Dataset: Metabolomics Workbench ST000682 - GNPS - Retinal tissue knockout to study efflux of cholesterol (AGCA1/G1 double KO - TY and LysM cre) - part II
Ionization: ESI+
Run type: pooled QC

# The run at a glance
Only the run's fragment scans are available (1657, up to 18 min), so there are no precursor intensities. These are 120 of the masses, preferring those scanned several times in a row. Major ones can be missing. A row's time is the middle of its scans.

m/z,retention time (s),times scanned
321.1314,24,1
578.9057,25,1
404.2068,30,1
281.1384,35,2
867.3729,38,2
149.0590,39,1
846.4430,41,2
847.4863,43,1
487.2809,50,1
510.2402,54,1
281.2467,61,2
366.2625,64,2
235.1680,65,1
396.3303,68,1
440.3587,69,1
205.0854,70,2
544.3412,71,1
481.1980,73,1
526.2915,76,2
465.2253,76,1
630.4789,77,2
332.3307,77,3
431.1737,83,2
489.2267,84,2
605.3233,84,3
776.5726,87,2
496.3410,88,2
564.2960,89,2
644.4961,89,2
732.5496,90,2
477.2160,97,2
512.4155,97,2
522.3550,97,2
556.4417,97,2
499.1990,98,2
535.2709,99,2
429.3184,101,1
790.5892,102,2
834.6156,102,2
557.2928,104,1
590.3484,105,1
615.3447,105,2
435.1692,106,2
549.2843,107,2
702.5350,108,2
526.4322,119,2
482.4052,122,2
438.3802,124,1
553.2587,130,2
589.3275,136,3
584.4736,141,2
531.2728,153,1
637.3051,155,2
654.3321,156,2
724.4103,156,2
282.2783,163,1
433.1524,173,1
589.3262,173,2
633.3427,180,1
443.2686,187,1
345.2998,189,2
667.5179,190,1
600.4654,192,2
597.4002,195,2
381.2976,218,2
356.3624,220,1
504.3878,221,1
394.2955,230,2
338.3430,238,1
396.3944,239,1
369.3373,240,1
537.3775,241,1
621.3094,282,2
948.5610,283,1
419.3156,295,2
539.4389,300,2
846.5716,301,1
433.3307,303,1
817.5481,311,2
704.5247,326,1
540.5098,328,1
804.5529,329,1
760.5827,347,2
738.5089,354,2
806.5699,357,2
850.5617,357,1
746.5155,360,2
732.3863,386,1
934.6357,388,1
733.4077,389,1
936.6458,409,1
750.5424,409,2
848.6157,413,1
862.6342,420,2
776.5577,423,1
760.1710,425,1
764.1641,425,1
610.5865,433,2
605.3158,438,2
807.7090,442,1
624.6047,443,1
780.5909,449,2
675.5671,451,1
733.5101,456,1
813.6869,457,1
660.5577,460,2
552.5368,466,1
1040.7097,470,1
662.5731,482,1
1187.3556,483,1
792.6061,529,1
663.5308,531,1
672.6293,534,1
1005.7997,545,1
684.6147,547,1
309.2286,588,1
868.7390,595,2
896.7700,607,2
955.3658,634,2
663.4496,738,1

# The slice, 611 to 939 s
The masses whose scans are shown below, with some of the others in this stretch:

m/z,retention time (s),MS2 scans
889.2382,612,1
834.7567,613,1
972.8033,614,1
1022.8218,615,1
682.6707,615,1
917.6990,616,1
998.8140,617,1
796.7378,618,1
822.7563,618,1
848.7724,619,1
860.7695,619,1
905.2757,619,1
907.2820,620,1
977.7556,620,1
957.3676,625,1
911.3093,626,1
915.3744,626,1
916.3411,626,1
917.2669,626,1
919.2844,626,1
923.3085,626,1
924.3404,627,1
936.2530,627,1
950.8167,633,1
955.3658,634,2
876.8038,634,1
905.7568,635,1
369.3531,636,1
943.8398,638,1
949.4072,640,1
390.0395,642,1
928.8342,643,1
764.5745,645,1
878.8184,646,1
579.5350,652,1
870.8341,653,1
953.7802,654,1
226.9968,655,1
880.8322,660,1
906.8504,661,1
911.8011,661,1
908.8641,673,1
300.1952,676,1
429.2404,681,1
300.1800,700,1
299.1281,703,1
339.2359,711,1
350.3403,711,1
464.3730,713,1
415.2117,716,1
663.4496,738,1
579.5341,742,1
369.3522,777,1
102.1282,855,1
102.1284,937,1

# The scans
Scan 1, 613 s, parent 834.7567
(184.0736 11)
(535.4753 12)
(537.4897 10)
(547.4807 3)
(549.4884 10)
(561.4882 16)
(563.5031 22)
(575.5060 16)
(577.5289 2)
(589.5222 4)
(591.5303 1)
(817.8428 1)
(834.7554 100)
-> Assigned ions: 563.5031 C36H67O4+, 561.4882 C36H65O4+. triacylglycerol; TG 49:2; C52H96O6; [M+NH4]+.

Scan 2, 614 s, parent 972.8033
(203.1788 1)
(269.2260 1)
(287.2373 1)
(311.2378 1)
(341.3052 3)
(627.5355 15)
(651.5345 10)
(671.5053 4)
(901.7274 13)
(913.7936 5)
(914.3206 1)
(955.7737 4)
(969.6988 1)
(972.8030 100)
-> Assigned product ions: 955.7737 C63H103O6+, 901.7274 C59H97O6+, 671.5053 C45H67O4+, 651.5345 C43H71O4+, 627.5355 C41H71O4+, 341.3052 C21H41O3+. The ion is C63H106NO6+. Class: Glycerolipids.

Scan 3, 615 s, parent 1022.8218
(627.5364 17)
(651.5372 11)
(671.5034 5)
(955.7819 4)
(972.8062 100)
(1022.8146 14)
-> Assigned ions: 972.8062 C63H106NO6+, 651.5372 C43H71O4+, 627.5364 C41H71O4+. Tentative composition C67H108NO6+.

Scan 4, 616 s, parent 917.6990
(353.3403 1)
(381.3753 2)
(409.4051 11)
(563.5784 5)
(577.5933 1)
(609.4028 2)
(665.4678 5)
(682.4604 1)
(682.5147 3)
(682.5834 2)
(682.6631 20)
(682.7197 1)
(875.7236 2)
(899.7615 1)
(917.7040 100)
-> Tentative composition C57H98KO6+.

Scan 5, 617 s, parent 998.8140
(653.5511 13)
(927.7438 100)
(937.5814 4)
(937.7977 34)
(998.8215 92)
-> Fragments: 937.7977 C64H105O4+, 927.7438 C61H99O6+, 653.5511 C43H73O4+. Tentative composition C65H108NO6+.

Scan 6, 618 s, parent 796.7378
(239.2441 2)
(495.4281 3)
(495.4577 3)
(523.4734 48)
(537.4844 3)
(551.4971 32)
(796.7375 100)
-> [M+NH4]+ of TG 46:0, C49H94O6 (rule-based lipid annotation). Sum composition; the individual chains are not resolved.

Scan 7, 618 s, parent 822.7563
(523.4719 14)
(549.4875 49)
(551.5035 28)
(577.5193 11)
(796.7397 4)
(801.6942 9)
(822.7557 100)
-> Assigned ions: 796.7397 C49H98NO6+, 577.5193 C37H69O4+, 551.5035 C35H67O4+, 549.4875 C35H65O4+, 523.4719 C33H63O4+. Lipid: TG 48:1 (C51H96O6, [M+NH4]+).

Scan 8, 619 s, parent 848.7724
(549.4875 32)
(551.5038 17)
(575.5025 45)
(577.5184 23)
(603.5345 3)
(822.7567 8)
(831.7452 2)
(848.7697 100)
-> Assigned ions: 577.5184 C37H69O4+, 575.5025 C37H67O4+, 549.4875 C35H65O4+. Level 3: TG 50:2 | C53H98O6 | [M+NH4]+.

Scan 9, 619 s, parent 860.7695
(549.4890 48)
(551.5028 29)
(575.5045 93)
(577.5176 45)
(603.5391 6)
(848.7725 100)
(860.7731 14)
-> Tentative composition C54H102NO6+. This spectrum alone may not be enough to confirm it.

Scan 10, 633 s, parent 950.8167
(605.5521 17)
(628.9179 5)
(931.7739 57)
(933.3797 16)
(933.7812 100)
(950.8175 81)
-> The ion is C61H108NO6+. This scan alone may not settle the call.

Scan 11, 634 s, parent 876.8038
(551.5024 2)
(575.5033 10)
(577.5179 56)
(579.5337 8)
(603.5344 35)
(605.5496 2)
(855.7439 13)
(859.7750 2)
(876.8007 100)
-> Assigned product ions: 603.5344 C39H71O4+, 577.5179 C37H69O4+, 575.5033 C37H67O4+. Lipid: TG 52:2 (C55H102O6, [M+NH4]+). Only the total of carbons and double bonds is known.

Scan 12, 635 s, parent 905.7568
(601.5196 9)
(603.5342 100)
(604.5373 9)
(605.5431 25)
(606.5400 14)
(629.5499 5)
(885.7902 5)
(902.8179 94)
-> Assigned product ions: 629.5499 C41H73O4+, 603.5342 C39H71O4+, 601.5196 C39H69O4+. Ion C59H101O6+, likely [M+H]+ of C59H100O6; structure open.

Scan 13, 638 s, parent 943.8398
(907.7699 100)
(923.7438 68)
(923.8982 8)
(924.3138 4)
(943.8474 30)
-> Tentative composition C59H111N2O6+. Another ion of the same compound would help confirm this. Much of the strong signal is not assigned to this ion.

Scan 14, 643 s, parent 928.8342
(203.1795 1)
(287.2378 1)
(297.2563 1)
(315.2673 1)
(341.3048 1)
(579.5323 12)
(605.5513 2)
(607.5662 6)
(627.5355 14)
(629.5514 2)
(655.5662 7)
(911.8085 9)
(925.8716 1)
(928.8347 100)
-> Peaks explained: 627.5355 C41H71O4+, 579.5323 C37H71O4+. Level 3: TG 56:4 | C59H106O6 | [M+NH4]+. Sum composition; the individual chains are not resolved.

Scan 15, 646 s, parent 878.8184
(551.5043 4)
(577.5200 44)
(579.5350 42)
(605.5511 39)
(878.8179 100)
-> Fragment formulas: 605.5511 C39H73O4+, 579.5350 C37H71O4+, 577.5200 C37H69O4+, 551.5043 C35H67O4+. [M+NH4]+ of TG 52:1, C55H104O6 (rule-based lipid annotation).

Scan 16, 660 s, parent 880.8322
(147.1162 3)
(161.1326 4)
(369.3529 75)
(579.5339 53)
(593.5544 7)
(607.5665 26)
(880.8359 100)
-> Fragments: 579.5339 C37H71O4+, 369.3529 C27H45+. [M+NH4]+ of TG 52:0, C55H106O6 (rule-based lipid annotation). Sum composition; the individual chains are not resolved.

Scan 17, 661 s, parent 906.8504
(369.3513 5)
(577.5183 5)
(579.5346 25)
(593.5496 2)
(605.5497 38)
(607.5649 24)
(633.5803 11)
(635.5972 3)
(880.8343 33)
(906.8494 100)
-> Fragments: 880.8343 C55H110NO6+, 607.5649 C39H75O4+, 605.5497 C39H73O4+, 579.5346 C37H71O4+. The ion is C57H112NO6+. Class: Glycerolipids.

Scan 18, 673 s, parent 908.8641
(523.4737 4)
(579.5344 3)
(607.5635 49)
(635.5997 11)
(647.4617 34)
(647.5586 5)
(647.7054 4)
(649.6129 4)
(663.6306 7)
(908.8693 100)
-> Assigned ions: 663.6306 C43H83O4+, 649.6129 C42H81O4+, 647.7054 C45H91O+, 635.5997 C41H79O4+, 607.5635 C39H75O4+, 523.4737 C33H63O4+. Level 3: TG 54:0 | C57H110O6 | [M+NH4]+.

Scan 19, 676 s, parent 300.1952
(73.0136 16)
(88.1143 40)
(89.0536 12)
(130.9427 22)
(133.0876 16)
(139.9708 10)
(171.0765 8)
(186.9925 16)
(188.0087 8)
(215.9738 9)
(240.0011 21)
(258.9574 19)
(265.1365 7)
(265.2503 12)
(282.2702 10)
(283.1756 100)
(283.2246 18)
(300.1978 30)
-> Tentative composition C19H26NO2+. Much of the strong signal is not assigned to this ion.

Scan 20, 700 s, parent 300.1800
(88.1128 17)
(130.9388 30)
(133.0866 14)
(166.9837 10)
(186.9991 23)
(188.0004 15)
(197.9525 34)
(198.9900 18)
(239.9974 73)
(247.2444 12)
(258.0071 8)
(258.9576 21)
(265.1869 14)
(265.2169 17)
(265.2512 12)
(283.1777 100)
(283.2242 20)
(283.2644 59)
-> Assigned product ions: 133.0866 C6H13O3+, 88.1128 C5H14N+. Tentative composition C15H26NO5+.

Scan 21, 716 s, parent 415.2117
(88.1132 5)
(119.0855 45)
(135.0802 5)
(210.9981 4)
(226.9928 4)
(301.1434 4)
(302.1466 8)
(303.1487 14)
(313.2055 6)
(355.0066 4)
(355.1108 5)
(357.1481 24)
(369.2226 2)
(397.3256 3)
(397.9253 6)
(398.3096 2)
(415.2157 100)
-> Low-mass fragments fit 119.0855 C9H11+, 88.1132 C5H14N+.

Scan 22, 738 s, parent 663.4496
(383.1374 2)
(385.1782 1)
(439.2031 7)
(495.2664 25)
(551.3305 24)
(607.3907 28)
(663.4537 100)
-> Neutral losses: C4H8 (butene) to 607.3907. [M+H]+, C42H63O4P, CC(C)(C)c1ccc(OP(=O)(Oc2ccc(C(C)(C)C)cc2C(C)(C)C)Oc2ccc(C(C)(C)C)cc2C(C)(C)C)c(C(C)(C)C)c1, Tris(2,4-di-tert-butylphenyl)phosphate [level 2]. Class: Organic acids and derivatives / Organic phosphoric acids and derivatives.

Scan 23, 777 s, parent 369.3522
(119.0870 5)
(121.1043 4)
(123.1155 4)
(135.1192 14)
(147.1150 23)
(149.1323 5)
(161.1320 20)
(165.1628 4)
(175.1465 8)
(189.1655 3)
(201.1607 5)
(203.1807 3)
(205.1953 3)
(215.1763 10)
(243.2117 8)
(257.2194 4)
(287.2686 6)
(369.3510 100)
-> Fragments: 243.2117 C18H27+, 205.1953 C15H25+, 203.1807 C15H23+, 161.1320 C12H17+, 149.1323 C11H17+. The ion is C27H45+.

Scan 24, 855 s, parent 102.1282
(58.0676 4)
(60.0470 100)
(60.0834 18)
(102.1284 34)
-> Tentative composition C6H16N+. Much of the strong signal is not assigned to this ion.

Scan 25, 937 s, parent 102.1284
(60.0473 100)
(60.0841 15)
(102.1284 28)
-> Tentative composition C6H16N+. Much of the strong signal is not assigned to this ion.

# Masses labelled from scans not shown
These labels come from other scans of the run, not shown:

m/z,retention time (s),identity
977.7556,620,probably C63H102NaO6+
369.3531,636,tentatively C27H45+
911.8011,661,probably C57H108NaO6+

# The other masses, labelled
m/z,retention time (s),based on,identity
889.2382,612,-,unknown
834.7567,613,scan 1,"TG 49:2, C52H96O6 [M+NH4]+"
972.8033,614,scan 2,C63H106NO6+
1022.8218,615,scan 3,tentatively C67H108NO6+
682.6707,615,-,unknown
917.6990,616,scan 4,tentatively C57H98KO6+
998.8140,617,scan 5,tentatively C65H108NO6+
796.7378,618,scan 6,"TG 46:0, C49H94O6 [M+NH4]+"
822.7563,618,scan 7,"TG 48:1, C51H96O6 [M+NH4]+"
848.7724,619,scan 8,"TG 50:2, C53H98O6 [M+NH4]+"
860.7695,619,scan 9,tentatively C54H102NO6+
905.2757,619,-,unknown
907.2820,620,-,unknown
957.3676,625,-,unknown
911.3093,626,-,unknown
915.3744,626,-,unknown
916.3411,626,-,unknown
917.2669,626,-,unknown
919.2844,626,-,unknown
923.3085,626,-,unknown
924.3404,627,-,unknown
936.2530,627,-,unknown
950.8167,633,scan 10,probably C61H108NO6+
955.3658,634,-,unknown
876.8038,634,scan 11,"TG 52:2, C55H102O6 [M+NH4]+"
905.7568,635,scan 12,probably C59H100O6 [M+H]+
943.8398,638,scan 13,tentatively C59H111N2O6+ (the spectrum may be mixed)
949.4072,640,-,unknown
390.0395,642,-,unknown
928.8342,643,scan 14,"TG 56:4, C59H106O6 [M+NH4]+"
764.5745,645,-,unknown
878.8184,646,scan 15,"TG 52:1, C55H104O6 [M+NH4]+"
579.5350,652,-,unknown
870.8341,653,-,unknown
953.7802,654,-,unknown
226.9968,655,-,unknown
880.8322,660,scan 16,"TG 52:0, C55H106O6 [M+NH4]+"
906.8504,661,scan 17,C57H112NO6+
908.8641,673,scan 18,"TG 54:0, C57H110O6 [M+NH4]+"
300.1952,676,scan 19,tentatively C19H26NO2+ (the spectrum may be mixed)
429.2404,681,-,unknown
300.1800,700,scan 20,tentatively C15H26NO5+
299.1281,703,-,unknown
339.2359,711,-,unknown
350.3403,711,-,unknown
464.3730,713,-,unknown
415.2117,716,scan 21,unknown
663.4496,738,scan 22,"putatively Tris(2,4-di-tert-butylphenyl)phosphate, C42H63O4P [M+H]+, usually a lab contaminant"
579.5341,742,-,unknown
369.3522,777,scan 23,probably C27H45+
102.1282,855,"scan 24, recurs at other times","tentatively C6H16N+ (the spectrum may be mixed) (perhaps background, or a peak's tail)"
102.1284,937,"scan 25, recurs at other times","tentatively C6H16N+ (the spectrum may be mixed) (perhaps background, or a peak's tail)"